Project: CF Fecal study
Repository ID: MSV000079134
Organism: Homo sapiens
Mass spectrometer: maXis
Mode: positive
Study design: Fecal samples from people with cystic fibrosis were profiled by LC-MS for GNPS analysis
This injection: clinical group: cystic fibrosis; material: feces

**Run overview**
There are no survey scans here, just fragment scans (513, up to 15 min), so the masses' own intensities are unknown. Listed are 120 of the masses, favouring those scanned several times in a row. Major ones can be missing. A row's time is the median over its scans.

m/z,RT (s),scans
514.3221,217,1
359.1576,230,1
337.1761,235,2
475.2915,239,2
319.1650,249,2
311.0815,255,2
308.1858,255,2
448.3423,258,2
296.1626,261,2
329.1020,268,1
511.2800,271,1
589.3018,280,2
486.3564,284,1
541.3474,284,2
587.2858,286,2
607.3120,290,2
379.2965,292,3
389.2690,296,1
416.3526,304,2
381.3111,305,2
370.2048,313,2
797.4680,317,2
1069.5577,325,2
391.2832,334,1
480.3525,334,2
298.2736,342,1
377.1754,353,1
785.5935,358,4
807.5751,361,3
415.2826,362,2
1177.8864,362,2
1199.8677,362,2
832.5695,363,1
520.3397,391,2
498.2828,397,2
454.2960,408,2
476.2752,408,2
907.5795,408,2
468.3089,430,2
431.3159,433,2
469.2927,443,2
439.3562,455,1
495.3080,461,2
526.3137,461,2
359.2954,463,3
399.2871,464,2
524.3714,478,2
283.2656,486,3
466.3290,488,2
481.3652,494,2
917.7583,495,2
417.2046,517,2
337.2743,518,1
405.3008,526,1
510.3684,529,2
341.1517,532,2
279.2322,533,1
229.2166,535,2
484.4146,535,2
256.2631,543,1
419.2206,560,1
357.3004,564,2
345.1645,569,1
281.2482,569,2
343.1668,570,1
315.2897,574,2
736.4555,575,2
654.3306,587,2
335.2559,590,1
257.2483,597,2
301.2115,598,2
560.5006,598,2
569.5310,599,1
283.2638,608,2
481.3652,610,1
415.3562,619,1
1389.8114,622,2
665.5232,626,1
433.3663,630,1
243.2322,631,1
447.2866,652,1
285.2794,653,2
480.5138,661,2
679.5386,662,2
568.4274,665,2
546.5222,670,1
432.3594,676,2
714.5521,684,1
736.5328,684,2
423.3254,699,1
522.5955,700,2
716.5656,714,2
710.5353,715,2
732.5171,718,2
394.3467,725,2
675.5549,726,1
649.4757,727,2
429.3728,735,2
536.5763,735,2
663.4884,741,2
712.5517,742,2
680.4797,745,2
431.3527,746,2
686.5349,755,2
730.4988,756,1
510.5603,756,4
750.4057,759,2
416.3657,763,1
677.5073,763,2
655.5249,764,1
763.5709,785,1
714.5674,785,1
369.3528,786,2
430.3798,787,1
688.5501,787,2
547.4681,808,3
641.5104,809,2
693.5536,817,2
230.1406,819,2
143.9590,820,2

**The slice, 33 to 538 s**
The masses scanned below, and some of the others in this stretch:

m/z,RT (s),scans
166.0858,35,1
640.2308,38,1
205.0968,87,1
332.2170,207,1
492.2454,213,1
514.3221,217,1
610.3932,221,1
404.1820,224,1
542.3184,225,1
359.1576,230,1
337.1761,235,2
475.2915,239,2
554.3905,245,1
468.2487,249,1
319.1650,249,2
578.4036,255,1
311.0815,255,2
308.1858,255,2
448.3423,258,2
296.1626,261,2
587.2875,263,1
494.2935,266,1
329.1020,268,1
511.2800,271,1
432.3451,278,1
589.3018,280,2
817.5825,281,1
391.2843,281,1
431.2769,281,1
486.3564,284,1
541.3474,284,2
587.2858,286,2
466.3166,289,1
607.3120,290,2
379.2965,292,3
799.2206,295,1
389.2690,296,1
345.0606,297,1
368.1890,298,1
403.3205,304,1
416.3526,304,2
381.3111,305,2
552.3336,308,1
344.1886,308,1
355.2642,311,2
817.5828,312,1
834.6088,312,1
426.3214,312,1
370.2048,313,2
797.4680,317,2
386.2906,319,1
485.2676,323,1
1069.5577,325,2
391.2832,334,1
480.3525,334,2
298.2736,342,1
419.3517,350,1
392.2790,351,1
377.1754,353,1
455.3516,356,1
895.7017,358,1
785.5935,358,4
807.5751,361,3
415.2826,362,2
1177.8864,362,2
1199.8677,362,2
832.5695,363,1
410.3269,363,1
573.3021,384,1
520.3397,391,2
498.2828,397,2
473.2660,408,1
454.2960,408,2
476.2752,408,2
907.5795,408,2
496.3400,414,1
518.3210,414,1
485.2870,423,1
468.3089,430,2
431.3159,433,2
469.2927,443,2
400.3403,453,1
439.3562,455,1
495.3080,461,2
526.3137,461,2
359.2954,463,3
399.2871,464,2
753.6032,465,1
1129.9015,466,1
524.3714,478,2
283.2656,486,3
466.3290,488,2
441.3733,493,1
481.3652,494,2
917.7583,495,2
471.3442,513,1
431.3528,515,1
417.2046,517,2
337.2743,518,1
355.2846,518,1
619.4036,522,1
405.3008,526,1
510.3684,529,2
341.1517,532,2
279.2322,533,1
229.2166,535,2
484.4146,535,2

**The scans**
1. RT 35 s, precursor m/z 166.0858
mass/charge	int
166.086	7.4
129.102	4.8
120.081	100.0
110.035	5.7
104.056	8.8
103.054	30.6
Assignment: Phenylalanine, NC(Cc1ccccc1)C(=O)O; C9H11NO2, [M+H]+. No standard was run. (p = 0.93). Likely class: Carboxylic acids and derivatives.
Peak assignments:
  m/z 166.086 C9H12NO2+ (precursor)
  m/z 120.081 C8H10N+ phenylalanine immonium
  m/z 103.054 C8H7+
Structure candidates for C9H11NO2 [M+H]+, most likely first:
  Phenylalanine, NC(Cc1ccccc1)C(=O)O (0.93)
  not listed (0.07)

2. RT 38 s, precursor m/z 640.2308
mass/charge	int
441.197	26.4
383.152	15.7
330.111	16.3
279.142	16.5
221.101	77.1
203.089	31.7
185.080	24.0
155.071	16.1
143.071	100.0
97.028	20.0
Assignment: By mass alone: 155.071 C8H11O3+, 143.071 C7H11O3+.

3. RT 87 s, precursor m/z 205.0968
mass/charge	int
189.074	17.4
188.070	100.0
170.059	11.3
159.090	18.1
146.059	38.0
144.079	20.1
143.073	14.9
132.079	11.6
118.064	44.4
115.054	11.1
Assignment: Neutral formula C11H12N2O2 ([M+H]+); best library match Tryptophan, SMILES NC(Cc1c[nH]c2ccccc12)C(=O)O.
Peak assignments:
  m/z 188.070 C11H10NO2+
  m/z 146.059 C9H8NO+
  m/z 143.073 C10H9N+•
  m/z 118.064 C8H8N+ (*c1c[nH]c2ccccc12)
  m/z 115.054 C9H7+

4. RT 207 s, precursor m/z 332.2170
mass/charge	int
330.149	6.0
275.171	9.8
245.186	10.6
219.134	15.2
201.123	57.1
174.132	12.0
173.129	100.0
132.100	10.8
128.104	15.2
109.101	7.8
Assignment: Likely formula C15H29N3O5 ([M+H]+, ion C15H30N3O5+). (p = 0.95). Likely class: Carboxylic acids and derivatives.
Peak assignments:
  m/z 245.186 C12H25N2O3+
  m/z 219.134 C9H19N2O4+
  m/z 201.123 C9H17N2O3+
  m/z 173.129 C8H17N2O2+
  m/z 109.101 C8H13+
Structure candidates for C15H29N3O5 [M+H]+, most likely first:
  Ser-Leu-Leu, CC(C)CC(NC(=O)C(CC(C)C)NC(=O)C(N)CO)C(=O)O (0.23)
  Ser-Leu-Ile, CCC(C)C(NC(=O)C(CC(C)C)NC(=O)C(N)CO)C(=O)O (0.09)
  Ser-Ile-Leu, CCC(C)C(NC(=O)C(N)CO)C(=O)NC(CC(C)C)C(=O)O (0.07)
  Ser-Ile-Ile, CCC(C)C(NC(=O)C(NC(=O)C(N)CO)C(C)CC)C(=O)O (0.05)
  not listed (0.56)

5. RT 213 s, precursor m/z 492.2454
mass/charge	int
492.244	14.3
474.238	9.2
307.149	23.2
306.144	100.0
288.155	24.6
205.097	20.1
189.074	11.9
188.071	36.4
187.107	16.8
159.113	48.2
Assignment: Likely formula C23H33N5O7 ([M+H]+, ion C23H34N5O7+). (p = 0.93).
Peak assignments:
  m/z 492.244 C23H34N5O7+ (precursor)
  m/z 474.238 C23H32N5O6+
  m/z 306.144 C15H20N3O4+
  m/z 288.155 C12H22N3O5+
  m/z 205.097 C11H13N2O2+
  m/z 188.071 C11H10NO2+
  m/z 187.107 C8H15N2O3+
  m/z 159.113 C7H15N2O2+
Structure candidates for C23H33N5O7 [M+H]+, most likely first:
  CC(C)C(NC(=O)C(N)CO)C(=O)NC(C(=O)NC(Cc1c[nH]c2ccccc12)C(=O)O)C(C)O (in silico) (0.21)
  not listed (0.79)

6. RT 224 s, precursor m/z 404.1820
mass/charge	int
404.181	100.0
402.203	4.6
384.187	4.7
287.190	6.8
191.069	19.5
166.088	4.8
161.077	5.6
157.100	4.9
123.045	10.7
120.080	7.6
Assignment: By mass alone: 123.045 C7H7O2+, 120.080 C8H10N+.

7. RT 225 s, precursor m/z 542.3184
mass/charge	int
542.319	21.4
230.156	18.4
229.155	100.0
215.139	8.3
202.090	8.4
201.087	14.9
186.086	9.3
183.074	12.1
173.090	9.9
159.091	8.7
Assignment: Likely formula C25H43N5O8 ([M+H]+, ion C25H44N5O8+). (p = 0.94). Likely class: Polypeptides.
Peak assignments:
  m/z 229.155 C11H21N2O3+
  m/z 215.139 C10H19N2O3+
  m/z 201.087 C8H13N2O4+
  m/z 159.091 C10H11N2+

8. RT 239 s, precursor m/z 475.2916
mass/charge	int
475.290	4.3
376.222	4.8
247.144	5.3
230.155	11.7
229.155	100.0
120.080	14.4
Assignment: Likely formula C25H38N4O5 ([M+H]+, ion C25H39N4O5+). (p = 0.99).
Peak assignments:
  m/z 475.290 C25H39N4O5+ (precursor)
  m/z 376.222 C20H30N3O4+
  m/z 247.144 C14H19N2O2+
  m/z 230.155 C15H20NO+
  m/z 229.155 C11H21N2O3+
Structure candidates for C25H38N4O5 [M+H]+, most likely first:
  CCC(C)C(NC(=O)C1CCCN1C(=O)C(Cc1ccccc1)NC(=O)C(N)C(C)C)C(=O)O (in silico) (0.12)
  CC(C)CC(NC(=O)C1CCCN1C(=O)C(Cc1ccccc1)NC(=O)C(N)C(C)C)C(=O)O (in silico) (0.05)
  not listed (0.83)

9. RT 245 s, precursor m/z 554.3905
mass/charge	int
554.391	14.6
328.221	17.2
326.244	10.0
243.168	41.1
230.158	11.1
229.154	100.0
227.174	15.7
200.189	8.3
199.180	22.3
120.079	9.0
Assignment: Likely formula C28H51N5O6 ([M+H]+, ion C28H52N5O6+). (p = 0.92). Likely class: Polypeptides.
Peak assignments:
  m/z 326.244 C17H32N3O3+
  m/z 229.154 C11H21N2O3+
  m/z 199.180 C11H23N2O+

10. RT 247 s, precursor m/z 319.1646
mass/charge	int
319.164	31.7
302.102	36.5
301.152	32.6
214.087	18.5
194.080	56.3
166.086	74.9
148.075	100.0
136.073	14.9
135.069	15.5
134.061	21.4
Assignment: Likely formula C17H22N2O4 ([M+H]+, ion C17H23N2O4+). (p = 0.90).
Peak assignments:
  m/z 319.164 C17H23N2O4+ (precursor)
  m/z 214.087 C13H12NO2+
  m/z 194.080 C10H12NO3+
  m/z 166.086 C9H12NO2+
  m/z 148.075 C9H10NO+
  m/z 135.069 C8H9NO+•
  m/z 134.061 C8H8NO+

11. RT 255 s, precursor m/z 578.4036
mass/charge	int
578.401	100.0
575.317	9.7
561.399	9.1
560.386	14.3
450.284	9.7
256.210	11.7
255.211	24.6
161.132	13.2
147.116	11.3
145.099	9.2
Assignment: By mass alone: 161.132 C12H17+, 147.116 C11H15+.

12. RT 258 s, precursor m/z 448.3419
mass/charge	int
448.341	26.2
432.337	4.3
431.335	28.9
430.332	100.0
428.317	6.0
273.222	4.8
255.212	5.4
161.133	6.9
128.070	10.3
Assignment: Ion formula C27H46NO4+; adduct and structure open. (p = 1.00). Likely class: Steroids and steroid derivatives.
Peak assignments:
  m/z 448.341 C27H46NO4+ (precursor)
  m/z 430.332 C27H44NO3+
  m/z 273.222 C19H29O+
  m/z 255.212 C19H27+
  m/z 161.133 C12H17+

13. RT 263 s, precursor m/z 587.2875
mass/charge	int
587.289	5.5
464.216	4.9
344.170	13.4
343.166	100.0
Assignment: Likely formula C33H38N4O6 ([M+H]+, ion C33H39N4O6+). (p = 0.98).
Peak assignments:
  m/z 587.289 C33H39N4O6+ (precursor)
  m/z 464.216 C26H30N3O5+
  m/z 343.166 C19H23N2O4+
Structure candidates for C33H38N4O6 [M+H]+, most likely first:
  C=CC1=C(C)C(Cc2[nH]c(C=C3N=C(CC4NC(=O)C(C)=C4C=C)C(C)=C3CCC(=O)O)c(CCC(=O)O)c2C)NC1=O (in silico) (0.13)
  not listed (0.87)

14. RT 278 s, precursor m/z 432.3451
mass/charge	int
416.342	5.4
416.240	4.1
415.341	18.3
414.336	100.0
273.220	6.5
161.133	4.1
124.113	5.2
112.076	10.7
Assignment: Likely formula C27H45NO3 ([M+H]+, ion C27H46NO3+). (p = 0.92). Likely class: Steroids and steroid derivatives.
Peak assignments:
  m/z 414.336 C27H44NO2+
  m/z 273.220 C19H29O+
  m/z 161.133 C12H17+
  m/z 112.076 C6H10NO+
Structure candidates for C27H45NO3 [M+H]+, most likely first:
  CC1CNC2C(C)C3C(CC4C5CCC6CC(O)CCC6(C)C5CCC43C)OC2(O)C1 (0.11)
  CC1CNC2(CC1O)OC1CC3C4CCC5CC(O)CCC5(C)C4CCC3(C)C1C2C (0.06)
  Peimine, CC1CCC2N(C1)CC1C3CC4C(CC(O)C5CC(O)CCC54C)C3CCC1C2(C)O (0.04)
  not listed (0.79)

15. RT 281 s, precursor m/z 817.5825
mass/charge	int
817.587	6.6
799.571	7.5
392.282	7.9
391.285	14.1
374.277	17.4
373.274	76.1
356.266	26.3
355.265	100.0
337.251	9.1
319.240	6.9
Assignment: Ion formula C48H81O10+; adduct and structure open. (p = 1.00). Likely class: Steroids and steroid derivatives.
Peak assignments:
  m/z 817.587 C48H81O10+ (precursor)
  m/z 799.571 C48H79O9+
  m/z 391.285 C24H39O4+
  m/z 373.274 C24H37O3+
  m/z 355.265 C24H35O2+
  m/z 337.251 C24H33O+

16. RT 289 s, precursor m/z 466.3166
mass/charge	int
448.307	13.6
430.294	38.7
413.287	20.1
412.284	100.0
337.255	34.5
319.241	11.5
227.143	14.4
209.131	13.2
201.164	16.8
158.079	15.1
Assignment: Tentative: glycocholic acid (C26H43NO6, [M+H]+), CC(CCC(=O)NCC(=O)O)C1CCC2C3C(O)CC4CC(O)CCC4(C)C3CC(O)C12C, or a close isomer.
Peak assignments:
  m/z 448.307 C26H42NO5+
  m/z 430.294 C26H40NO4+
  m/z 412.284 C26H38NO3+
  m/z 337.255 C24H33O+
  m/z 319.241 C24H31+
  m/z 227.143 C16H19O+
  m/z 201.164 C15H21+

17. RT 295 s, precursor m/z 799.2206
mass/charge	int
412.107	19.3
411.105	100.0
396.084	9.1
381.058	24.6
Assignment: Ion formula C40H40NaO16+; adduct and structure open. (p = 0.98). Likely class: Flavonoids.
Peak assignments:
  m/z 411.105 C20H20NaO8+
  m/z 381.058 C18H14NaO8+

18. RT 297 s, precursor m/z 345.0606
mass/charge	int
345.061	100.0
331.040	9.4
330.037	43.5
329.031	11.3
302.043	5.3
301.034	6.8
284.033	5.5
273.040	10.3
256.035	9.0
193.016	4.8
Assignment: Likely formula C17H12O8 ([M+H]+, ion C17H13O8+). (p = 0.91). Likely class: Flavonoids.
Peak assignments:
  m/z 345.061 C17H13O8+ (precursor)
  m/z 330.037 C16H10O8+•
  m/z 329.031 C16H9O8+
  m/z 302.043 C15H10O7+•
  m/z 301.034 C15H9O7+
  m/z 284.033 C15H8O6+•
  m/z 273.040 C14H9O6+

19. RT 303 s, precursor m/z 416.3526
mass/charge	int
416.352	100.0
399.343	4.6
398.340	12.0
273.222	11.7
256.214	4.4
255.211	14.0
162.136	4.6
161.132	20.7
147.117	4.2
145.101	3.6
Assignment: [M+H]+ of C27H45NO2. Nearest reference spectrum Tomatidine, CC1CCC2(NC1)OC1CC3C4CCC5CC(O)CCC5(C)C4CCC3(C)C1C2C; the fit is partial, so an isomer is as likely. Belongs to Lipids and lipid-like molecules > Steroids and steroid derivatives.
Peak assignments:
  m/z 416.352 C27H46NO2+ (precursor)
  m/z 398.340 C27H44NO+
  m/z 273.222 C19H29O+
  m/z 255.211 C19H27+
  m/z 161.132 C12H17+
  m/z 147.117 C11H15+
  m/z 145.101 C11H13+

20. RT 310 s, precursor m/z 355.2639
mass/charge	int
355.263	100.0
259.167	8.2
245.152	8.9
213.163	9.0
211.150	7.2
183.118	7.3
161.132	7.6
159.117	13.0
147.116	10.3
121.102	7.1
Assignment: Ion formula C24H35O2+; adduct and structure open. (p = 1.00).
Peak assignments:
  m/z 355.263 C24H35O2+ (precursor)
  m/z 213.163 C16H21+
  m/z 183.118 C14H15+
  m/z 161.132 C12H17+
  m/z 159.117 C12H15+
  m/z 147.116 C11H15+
  m/z 121.102 C9H13+

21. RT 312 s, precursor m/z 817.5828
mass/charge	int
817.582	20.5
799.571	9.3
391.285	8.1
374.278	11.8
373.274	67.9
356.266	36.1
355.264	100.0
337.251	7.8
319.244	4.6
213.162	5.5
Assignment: Ion formula C48H81O10+; adduct and structure open. (p = 1.00). Likely class: Steroids and steroid derivatives.
Peak assignments:
  m/z 817.582 C48H81O10+ (precursor)
  m/z 799.571 C48H79O9+
  m/z 391.285 C24H39O4+
  m/z 373.274 C24H37O3+
  m/z 355.264 C24H35O2+
  m/z 337.251 C24H33O+

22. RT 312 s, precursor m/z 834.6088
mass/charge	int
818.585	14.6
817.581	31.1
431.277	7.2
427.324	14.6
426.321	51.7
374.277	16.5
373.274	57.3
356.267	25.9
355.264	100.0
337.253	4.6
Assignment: Ion formula C48H84NO10+; adduct and structure open. (p = 0.97). Likely class: Steroids and steroid derivatives.
Peak assignments:
  m/z 817.581 C48H81O10+
  m/z 431.277 C26H39O5+
  m/z 426.321 C24H44NO5+
  m/z 373.274 C24H37O3+
  m/z 355.264 C24H35O2+
  m/z 337.253 C24H33O+

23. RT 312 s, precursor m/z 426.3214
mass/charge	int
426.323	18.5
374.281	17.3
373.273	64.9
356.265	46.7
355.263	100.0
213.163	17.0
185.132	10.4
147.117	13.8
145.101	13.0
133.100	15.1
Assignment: [M+NH4]+ of C24H40O5: cholic acid, CC(CCC(=O)O)C1CCC2C3C(O)CC4CC(O)CCC4(C)C3CC(O)C12C, or an isomer much like it. (p = 0.95). Likely class: Steroids and steroid derivatives.
Peak assignments:
  m/z 426.323 C24H44NO5+ (precursor)
  m/z 374.281 C24H38O3+•
  m/z 373.273 C24H37O3+
  m/z 355.263 C24H35O2+
  m/z 213.163 C16H21+
  m/z 185.132 C14H17+
  m/z 147.117 C11H15+
  m/z 145.101 C11H13+
Structure candidates for C24H40O5 [M+NH4]+, most likely first:
  cholic acid, CC(CCC(=O)O)C1CCC2C3C(O)CC4CC(O)CCC4(C)C3CC(O)C12C (0.43)
  Muricholic acid, CC(CCC(=O)O)C1CCC2C3C(O)C(O)C4CC(O)CCC4(C)C3CCC12C (0.10)
  CC(CCC(=O)O)C1C(O)CC2C3C(O)CC4CCCCC4(C)C3CC(O)C21C (0.07)
  CC(CCC(=O)O)C1CC(O)C2C3CCC4CC(O)CCC4(C)C3C(O)CC12C (0.05)
  1,3,12-Trihydroxycholan-24-oic acid, CC(CCC(=O)O)C1CCC2C3CCC4CC(O)CC(O)C4(C)C3CC(O)C12C (0.04)
  not listed (0.31)

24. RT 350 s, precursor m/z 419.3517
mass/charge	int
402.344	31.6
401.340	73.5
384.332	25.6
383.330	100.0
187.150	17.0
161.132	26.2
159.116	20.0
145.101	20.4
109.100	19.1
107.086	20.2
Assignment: Ion formula C27H47O3+; adduct and structure open. (p = 1.00).
Peak assignments:
  m/z 401.340 C27H45O2+
  m/z 383.330 C27H43O+
  m/z 159.116 C12H15+
  m/z 145.101 C11H13+
  m/z 109.100 C8H13+
  m/z 107.086 C8H11+

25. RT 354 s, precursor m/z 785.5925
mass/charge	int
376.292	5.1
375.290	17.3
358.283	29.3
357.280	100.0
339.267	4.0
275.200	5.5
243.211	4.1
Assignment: Ion formula C48H81O8+; adduct and structure open. (p = 1.00). Likely class: Steroids and steroid derivatives.
Peak assignments:
  m/z 375.290 C24H39O3+
  m/z 357.280 C24H37O2+
  m/z 339.267 C24H35O+
  m/z 275.200 C18H27O2+
  m/z 243.211 C18H27+

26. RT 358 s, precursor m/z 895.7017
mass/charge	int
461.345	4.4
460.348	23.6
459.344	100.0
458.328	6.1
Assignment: Ion formula C54H96NaO8+; adduct and structure open. (p = 1.00). Likely class: Steroids and steroid derivatives.
Peak assignments:
  m/z 459.344 C27H48NaO4+

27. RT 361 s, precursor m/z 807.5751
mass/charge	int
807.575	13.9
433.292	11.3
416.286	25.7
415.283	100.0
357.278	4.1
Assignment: Ion formula C48H80NaO8+; adduct and structure open. (p = 1.00).
Peak assignments:
  m/z 807.575 C48H80NaO8+ (precursor)
  m/z 433.292 C24H42NaO5+

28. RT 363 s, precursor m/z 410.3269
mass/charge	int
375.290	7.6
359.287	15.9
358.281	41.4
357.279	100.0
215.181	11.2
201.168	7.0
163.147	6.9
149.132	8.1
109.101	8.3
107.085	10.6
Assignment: [M+NH4]+ of C24H40O4; probably ChenoDeoxyCholic acid, CC(CCC(=O)O)C1CCC2C3C(O)CC4CC(O)CCC4(C)C3CCC12C or a near isomer. (p = 0.79). Likely class: Steroids and steroid derivatives. This scan alone may not settle the call.
Peak assignments:
  m/z 375.290 C24H39O3+
  m/z 357.279 C24H37O2+
  m/z 149.132 C11H17+
  m/z 109.101 C8H13+
  m/z 107.085 C8H11+

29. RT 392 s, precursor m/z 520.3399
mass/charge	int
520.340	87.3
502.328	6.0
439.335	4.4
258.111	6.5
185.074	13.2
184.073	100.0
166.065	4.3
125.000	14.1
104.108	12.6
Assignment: LPC 18:2, C26H50NO7P, [M+H]+; lysophosphatidylcholine by its class-specific fragments.
Peak assignments:
  m/z 520.340 C26H51NO7P+ (precursor)
  m/z 502.328 C26H49NO6P+
  m/z 258.111 C8H21NO6P+
  m/z 184.073 C5H15NO4P+
  m/z 166.065 C12H8N+
  m/z 125.000 C2H6O4P+
  m/z 104.108 C5H14NO+

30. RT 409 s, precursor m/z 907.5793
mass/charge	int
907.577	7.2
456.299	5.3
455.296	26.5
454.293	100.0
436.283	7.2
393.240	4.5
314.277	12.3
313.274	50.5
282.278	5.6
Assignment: Ion formula C42H89N2O14P2+; adduct and structure open. (p = 1.00). Likely class: Glycerophospholipids.
Peak assignments:
  m/z 907.577 C42H89N2O14P2+ (precursor)
  m/z 313.274 C19H37O3+
  m/z 282.278 C18H36NO+

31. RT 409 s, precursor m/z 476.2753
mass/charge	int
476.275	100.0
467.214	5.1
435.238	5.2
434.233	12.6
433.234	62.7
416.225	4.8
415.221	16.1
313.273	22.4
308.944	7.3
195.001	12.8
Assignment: A weak lead: LPE 16:0, C21H44NO7P, [M+Na]+. This scan alone may not settle the call. (p = 0.68).
Peak assignments:
  m/z 476.275 C21H44NNaO7P+ (precursor)
  m/z 433.234 C19H39NaO7P+
  m/z 415.221 C19H37NaO6P+
  m/z 313.273 C19H37O3+

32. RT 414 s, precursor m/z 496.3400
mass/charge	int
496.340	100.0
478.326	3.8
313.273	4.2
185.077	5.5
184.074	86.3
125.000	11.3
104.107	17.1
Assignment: LPC 16:0, C24H50NO7P, [M+H]+; lysophosphatidylcholine by its class-specific fragments.
Peak assignments:
  m/z 496.340 C24H51NO7P+ (precursor)
  m/z 313.273 C19H37O3+
  m/z 184.074 C5H15NO4P+
  m/z 125.000 C2H6O4P+
  m/z 104.107 C5H14NO+

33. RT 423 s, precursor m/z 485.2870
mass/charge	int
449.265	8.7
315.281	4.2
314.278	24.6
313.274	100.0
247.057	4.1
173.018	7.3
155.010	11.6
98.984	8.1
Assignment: [M+H]+ of LPG 16:0, C22H45O9P; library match, given at the level the spectrum supports. (lysophosphatidylglycerol).
Peak assignments:
  m/z 449.265 C22H42O7P+
  m/z 313.274 C19H37O3+
  m/z 247.057 C6H16O8P+
  m/z 155.010 C3H8O5P+

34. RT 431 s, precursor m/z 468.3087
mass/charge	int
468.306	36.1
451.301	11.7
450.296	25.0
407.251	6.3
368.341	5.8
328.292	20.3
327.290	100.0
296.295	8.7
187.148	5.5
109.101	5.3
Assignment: [M+H]+ of LPE 17:0, C22H46NO7P (rule-based lipid annotation).
Peak assignments:
  m/z 468.306 C22H47NO7P+ (precursor)
  m/z 450.296 C22H45NO6P+
  m/z 327.290 C20H39O3+
  m/z 296.295 C19H38NO+
  m/z 187.148 C14H19+
  m/z 109.101 C8H13+

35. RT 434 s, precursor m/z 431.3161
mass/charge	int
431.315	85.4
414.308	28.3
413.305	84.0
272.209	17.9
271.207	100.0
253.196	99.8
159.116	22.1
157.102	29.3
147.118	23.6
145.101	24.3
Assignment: Likely formula C27H42O4 ([M+H]+, ion C27H43O4+). (p = 0.97). Likely class: Steroids and steroid derivatives.
Peak assignments:
  m/z 431.315 C27H43O4+ (precursor)
  m/z 413.305 C27H41O3+
  m/z 271.207 C19H27O+
  m/z 253.196 C19H25+
  m/z 159.116 C12H15+
  m/z 157.102 C12H13+
  m/z 145.101 C11H13+

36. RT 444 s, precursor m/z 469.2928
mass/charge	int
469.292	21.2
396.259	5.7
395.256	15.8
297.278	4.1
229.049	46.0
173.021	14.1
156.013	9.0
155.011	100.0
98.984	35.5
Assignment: Lipid LPG O-16:1 (C22H45O8P, [M+H]+); chains and positions are not fixed. (p = 0.93).
Peak assignments:
  m/z 469.292 C22H46O8P+ (precursor)
  m/z 395.256 C19H40O6P+
  m/z 297.278 C19H37O2+
  m/z 173.021 C3H10O6P+
  m/z 155.011 C3H8O5P+
  m/z 98.984 H4O4P+

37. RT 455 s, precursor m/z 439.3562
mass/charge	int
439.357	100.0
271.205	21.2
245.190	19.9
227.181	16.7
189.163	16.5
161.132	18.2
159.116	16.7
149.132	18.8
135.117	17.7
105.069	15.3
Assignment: Ion formula C30H47O2+; adduct and structure open. (p = 0.96).
Peak assignments:
  m/z 439.357 C30H47O2+ (precursor)
  m/z 271.205 C19H27O+
  m/z 245.190 C17H25O+
  m/z 161.132 C12H17+
  m/z 159.116 C12H15+
  m/z 149.132 C11H17+
  m/z 135.117 C10H15+
  m/z 105.069 C8H9+
Structure candidates for C30H48O3 [M+H-H2O]+, most likely first:
  CC1(CO)CC(O)C2(C)CCC3(C)C(=CC=C4C5(C)CCC(O)C(C)(C)C5CCC43C)C2C1 (0.06)
  2alpha-hydroxyismotiol-19-one, CC(C)C1CC(=O)C2C1(C)CCC1(C)C3=C(CCC21C)C1(C)CC(O)C(O)C(C)(C)C1CC3 (0.04)
  not listed (0.90)

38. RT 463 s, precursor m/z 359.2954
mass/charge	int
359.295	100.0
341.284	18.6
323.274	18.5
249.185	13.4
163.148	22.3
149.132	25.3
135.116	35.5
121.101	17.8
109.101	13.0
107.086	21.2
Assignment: Ion formula C24H39O2+; adduct and structure open. (p = 1.00). Likely class: Steroids and steroid derivatives.
Peak assignments:
  m/z 359.295 C24H39O2+ (precursor)
  m/z 341.284 C24H37O+
  m/z 323.274 C24H35+
  m/z 249.185 C16H25O2+
  m/z 163.148 C12H19+
  m/z 149.132 C11H17+
  m/z 135.116 C10H15+
  m/z 121.101 C9H13+
  m/z 109.101 C8H13+
  m/z 107.086 C8H11+

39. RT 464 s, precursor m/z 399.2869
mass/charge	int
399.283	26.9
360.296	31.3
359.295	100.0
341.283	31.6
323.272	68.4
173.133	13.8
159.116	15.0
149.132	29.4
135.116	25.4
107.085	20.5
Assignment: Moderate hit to Lithocholic acid, CC(CCC(=O)O)C1CCC2C3CCC4CC(O)CCC4(C)C3CCC12C; C24H40O3 as [M+Na]+. The formula is firmer than the structure.
Peak assignments:
  m/z 399.283 C24H40NaO3+ (precursor)
  m/z 359.295 C24H39O2+
  m/z 173.133 C13H17+
  m/z 135.116 C10H15+
  m/z 107.085 C8H11+

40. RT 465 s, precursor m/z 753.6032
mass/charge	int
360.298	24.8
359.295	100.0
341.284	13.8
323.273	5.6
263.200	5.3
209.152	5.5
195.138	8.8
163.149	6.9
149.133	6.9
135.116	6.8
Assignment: Appears at about the same time as scan 39, and the two masses fit one molecule, C24H40O3, as [M+Na]+ there and [2M+H]+ here. The ion is then C48H81O6+.
Peak assignments:
  m/z 359.295 C24H39O2+
  m/z 341.284 C24H37O+
  m/z 323.273 C24H35+
  m/z 263.200 C17H27O2+
  m/z 195.138 C12H19O2+
  m/z 149.133 C11H17+
  m/z 135.116 C10H15+

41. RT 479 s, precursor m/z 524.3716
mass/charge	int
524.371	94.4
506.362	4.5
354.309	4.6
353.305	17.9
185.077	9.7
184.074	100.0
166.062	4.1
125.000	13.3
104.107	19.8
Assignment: lysophosphatidylcholine; LPC 18:0; C26H54NO7P; [M+H]+.
Peak assignments:
  m/z 524.371 C26H55NO7P+ (precursor)
  m/z 506.362 C26H53NO6P+
  m/z 353.305 C22H41O3+
  m/z 184.074 C5H15NO4P+
  m/z 125.000 C2H6O4P+
  m/z 104.107 C5H14NO+

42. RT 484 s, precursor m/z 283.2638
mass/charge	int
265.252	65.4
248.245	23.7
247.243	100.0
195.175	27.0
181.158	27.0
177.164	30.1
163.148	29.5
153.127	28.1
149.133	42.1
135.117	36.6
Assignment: Ion formula C18H35O2+; adduct and structure open. (p = 1.00).
Peak assignments:
  m/z 265.252 C18H33O+
  m/z 247.243 C18H31+
  m/z 195.175 C13H23O+
  m/z 153.127 C10H17O+
  m/z 149.133 C11H17+
  m/z 135.117 C10H15+

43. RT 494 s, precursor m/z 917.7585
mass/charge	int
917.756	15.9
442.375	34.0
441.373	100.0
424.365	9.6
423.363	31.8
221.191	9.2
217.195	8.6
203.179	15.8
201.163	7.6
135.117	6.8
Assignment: Ion formula C60H101O6+; adduct and structure open. (p = 0.97).
Peak assignments:
  m/z 917.756 C60H101O6+ (precursor)
  m/z 441.373 C30H49O2+
  m/z 423.363 C30H47O+
  m/z 221.191 C15H25O+
  m/z 217.195 C16H25+
  m/z 203.179 C15H23+
  m/z 201.163 C15H21+
  m/z 135.117 C10H15+

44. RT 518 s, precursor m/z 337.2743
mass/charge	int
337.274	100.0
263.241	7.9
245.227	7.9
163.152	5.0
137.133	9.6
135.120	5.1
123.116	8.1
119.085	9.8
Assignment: Ion formula C21H37O3+; adduct and structure open. (p = 1.00).
Peak assignments:
  m/z 337.274 C21H37O3+ (precursor)
  m/z 245.227 C18H29+
  m/z 137.133 C10H17+
  m/z 119.085 C9H11+

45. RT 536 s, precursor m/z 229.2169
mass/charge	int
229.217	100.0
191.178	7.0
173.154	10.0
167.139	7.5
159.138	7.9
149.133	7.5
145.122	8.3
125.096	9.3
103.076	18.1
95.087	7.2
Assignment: Likely formula C14H28O2 ([M+H]+, ion C14H29O2+). (p = 0.98). Likely class: Fatty Acyls.
Peak assignments:
  m/z 229.217 C14H29O2+ (precursor)
  m/z 173.154 C10H21O2+
  m/z 159.138 C9H19O2+
  m/z 149.133 C11H17+
  m/z 145.122 C8H17O2+
  m/z 125.096 C8H13O+
  m/z 103.076 C5H11O2+
  m/z 95.087 C7H11+

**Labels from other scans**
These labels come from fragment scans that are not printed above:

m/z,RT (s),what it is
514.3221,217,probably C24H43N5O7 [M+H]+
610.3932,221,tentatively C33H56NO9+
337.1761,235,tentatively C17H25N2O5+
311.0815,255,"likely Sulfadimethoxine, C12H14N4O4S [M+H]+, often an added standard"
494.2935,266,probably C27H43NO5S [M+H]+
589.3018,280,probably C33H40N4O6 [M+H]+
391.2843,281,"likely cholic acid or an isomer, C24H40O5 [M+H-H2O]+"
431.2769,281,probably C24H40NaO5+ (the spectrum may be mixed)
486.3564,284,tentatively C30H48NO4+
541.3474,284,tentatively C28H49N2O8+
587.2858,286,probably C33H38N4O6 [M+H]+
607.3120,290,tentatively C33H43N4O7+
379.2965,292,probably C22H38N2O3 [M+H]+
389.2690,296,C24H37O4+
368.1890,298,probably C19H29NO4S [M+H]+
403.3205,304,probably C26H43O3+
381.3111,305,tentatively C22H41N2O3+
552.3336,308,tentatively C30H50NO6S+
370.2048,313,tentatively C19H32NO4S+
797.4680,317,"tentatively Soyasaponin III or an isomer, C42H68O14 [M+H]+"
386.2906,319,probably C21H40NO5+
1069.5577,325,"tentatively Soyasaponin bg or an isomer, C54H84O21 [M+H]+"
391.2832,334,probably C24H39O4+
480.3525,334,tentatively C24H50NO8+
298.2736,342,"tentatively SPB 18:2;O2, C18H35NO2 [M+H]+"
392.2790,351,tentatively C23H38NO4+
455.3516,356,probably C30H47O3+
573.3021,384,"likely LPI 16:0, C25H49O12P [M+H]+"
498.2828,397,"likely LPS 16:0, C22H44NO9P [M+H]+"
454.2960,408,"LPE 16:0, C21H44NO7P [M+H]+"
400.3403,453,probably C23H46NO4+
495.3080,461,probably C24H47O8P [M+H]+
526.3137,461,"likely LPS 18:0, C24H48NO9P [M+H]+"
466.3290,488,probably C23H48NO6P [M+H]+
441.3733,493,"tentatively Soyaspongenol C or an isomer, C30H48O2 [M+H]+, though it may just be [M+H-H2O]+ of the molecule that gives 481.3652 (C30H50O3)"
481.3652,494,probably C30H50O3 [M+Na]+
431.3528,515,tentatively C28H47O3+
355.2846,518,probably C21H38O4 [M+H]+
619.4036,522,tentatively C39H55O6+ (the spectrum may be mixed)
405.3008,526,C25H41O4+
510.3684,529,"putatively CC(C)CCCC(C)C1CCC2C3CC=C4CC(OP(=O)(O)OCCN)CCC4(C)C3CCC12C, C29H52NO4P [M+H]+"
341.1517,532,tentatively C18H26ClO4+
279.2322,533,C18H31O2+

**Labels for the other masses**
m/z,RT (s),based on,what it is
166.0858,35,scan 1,"Phenylalanine, C9H11NO2 [M+H]+"
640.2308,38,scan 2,not assigned
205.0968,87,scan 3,"putatively Tryptophan, C11H12N2O2 [M+H]+"
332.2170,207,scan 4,probably C15H29N3O5 [M+H]+
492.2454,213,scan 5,probably C23H33N5O7 [M+H]+
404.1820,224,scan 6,not assigned
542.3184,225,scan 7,probably C25H43N5O8 [M+H]+
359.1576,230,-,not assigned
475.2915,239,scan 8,probably C25H38N4O5 [M+H]+
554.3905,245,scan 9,probably C28H51N5O6 [M+H]+
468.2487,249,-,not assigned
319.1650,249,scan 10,probably C17H22N2O4 [M+H]+
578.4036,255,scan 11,not assigned
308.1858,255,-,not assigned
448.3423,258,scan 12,C27H46NO4+
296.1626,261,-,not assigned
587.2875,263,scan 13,probably C33H38N4O6 [M+H]+
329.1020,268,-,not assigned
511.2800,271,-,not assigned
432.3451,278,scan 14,probably C27H45NO3 [M+H]+
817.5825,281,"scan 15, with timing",probably [2M+H]+ of the molecule that gives 391.2843 (likely cholic acid or an isomer)
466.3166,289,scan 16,"tentatively glycocholic acid or an isomer, C26H43NO6 [M+H]+"
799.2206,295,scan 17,C40H40NaO16+
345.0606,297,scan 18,probably C17H12O8 [M+H]+
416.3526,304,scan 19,"tentatively Tomatidine or an isomer, C27H45NO2 [M+H]+"
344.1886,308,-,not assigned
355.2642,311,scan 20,C24H35O2+
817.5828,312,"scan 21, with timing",probably [2M+H]+ of the molecule that gives 426.3214 (cholic acid or an isomer)
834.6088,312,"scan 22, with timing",probably [2M+NH4]+ of the molecule that gives 426.3214 (cholic acid or an isomer)
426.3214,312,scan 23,"cholic acid or an isomer, C24H40O5 [M+NH4]+"
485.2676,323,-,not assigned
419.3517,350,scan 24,C27H47O3+
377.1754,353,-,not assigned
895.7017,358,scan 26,C54H96NaO8+
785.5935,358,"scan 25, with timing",probably [2M+H]+ of the molecule that gives 410.3269 (likely ChenoDeoxyCholic acid or an isomer)
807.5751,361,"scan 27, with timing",probably [2M+Na]+ of the molecule that gives 410.3269 (likely ChenoDeoxyCholic acid or an isomer)
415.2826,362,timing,probably [M+Na]+ of the molecule that gives 410.3269 (likely ChenoDeoxyCholic acid or an isomer)
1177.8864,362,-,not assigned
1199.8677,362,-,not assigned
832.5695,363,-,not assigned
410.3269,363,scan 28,"likely ChenoDeoxyCholic acid or an isomer, C24H40O4 [M+NH4]+"
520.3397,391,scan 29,"LPC 18:2, C26H50NO7P [M+H]+"
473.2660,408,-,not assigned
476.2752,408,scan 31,"tentatively LPE 16:0, C21H44NO7P [M+Na]+"
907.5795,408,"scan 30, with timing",probably [2M+H]+ of the molecule that gives 476.2752 (tentatively LPE 16:0)
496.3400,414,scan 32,"LPC 16:0, C24H50NO7P [M+H]+"
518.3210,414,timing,probably [M+Na]+ of the molecule that gives 496.3400 (LPC 16:0)
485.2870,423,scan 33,"putatively LPG 16:0, C22H45O9P [M+H]+"
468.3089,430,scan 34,"LPE 17:0, C22H46NO7P [M+H]+"
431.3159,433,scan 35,probably C27H42O4 [M+H]+
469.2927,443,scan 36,"LPG O-16:1, C22H45O8P [M+H]+"
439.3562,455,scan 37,C30H47O2+
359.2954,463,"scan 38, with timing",probably [M+H-H2O]+ of the molecule that gives 399.2871 (tentatively Lithocholic acid or an isomer)
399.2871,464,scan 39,"tentatively Lithocholic acid or an isomer, C24H40O3 [M+Na]+"
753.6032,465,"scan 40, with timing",probably [2M+H]+ of the molecule that gives 399.2871 (tentatively Lithocholic acid or an isomer)
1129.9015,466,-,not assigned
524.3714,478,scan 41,"LPC 18:0, C26H54NO7P [M+H]+"
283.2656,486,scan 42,C18H35O2+
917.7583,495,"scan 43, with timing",probably [2M+H]+ of the molecule that gives 481.3652 (C30H50O3)
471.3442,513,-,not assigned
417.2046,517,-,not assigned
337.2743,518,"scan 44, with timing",probably [M+H-H2O]+ of the molecule that gives 355.2846 (C21H38O4)
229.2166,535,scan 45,probably C14H28O2 [M+H]+
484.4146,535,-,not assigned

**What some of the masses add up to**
- At 281 s, 2 masses probably come from one molecule, likely cholic acid or an isomer (C24H40O5): 391.2843 [M+H-H2O]+ and 817.5825 [2M+H]+.
- At 312 s, 3 masses probably come from one molecule, cholic acid or an isomer (C24H40O5): 426.3214 [M+NH4]+, 817.5828 [2M+H]+ and 834.6088 [2M+NH4]+.
- At 363 s, 4 masses probably come from one molecule, likely ChenoDeoxyCholic acid or an isomer (C24H40O4): 410.3269 [M+NH4]+, 415.2826 [M+Na]+, 785.5935 [2M+H]+ and 807.5751 [2M+Na]+.
- At 408 s, 2 masses probably come from one molecule, tentatively LPE 16:0 (C21H44NO7P): 476.2752 [M+Na]+ and 907.5795 [2M+H]+.
- At 414 s, 2 masses probably come from one molecule, LPC 16:0 (C24H50NO7P): 496.3400 [M+H]+ and 518.3210 [M+Na]+.
- At 464 s, 3 masses probably come from one molecule, tentatively Lithocholic acid or an isomer (C24H40O3): 399.2871 [M+Na]+, 359.2954 [M+H-H2O]+ and 753.6032 [2M+H]+.
- At 494 s, 2 masses probably come from one molecule, C30H50O3: 481.3652 [M+Na]+ and 917.7583 [2M+H]+.
- At 518 s, 2 masses probably come from one molecule, C21H38O4: 355.2846 [M+H]+ and 337.2743 [M+H-H2O]+.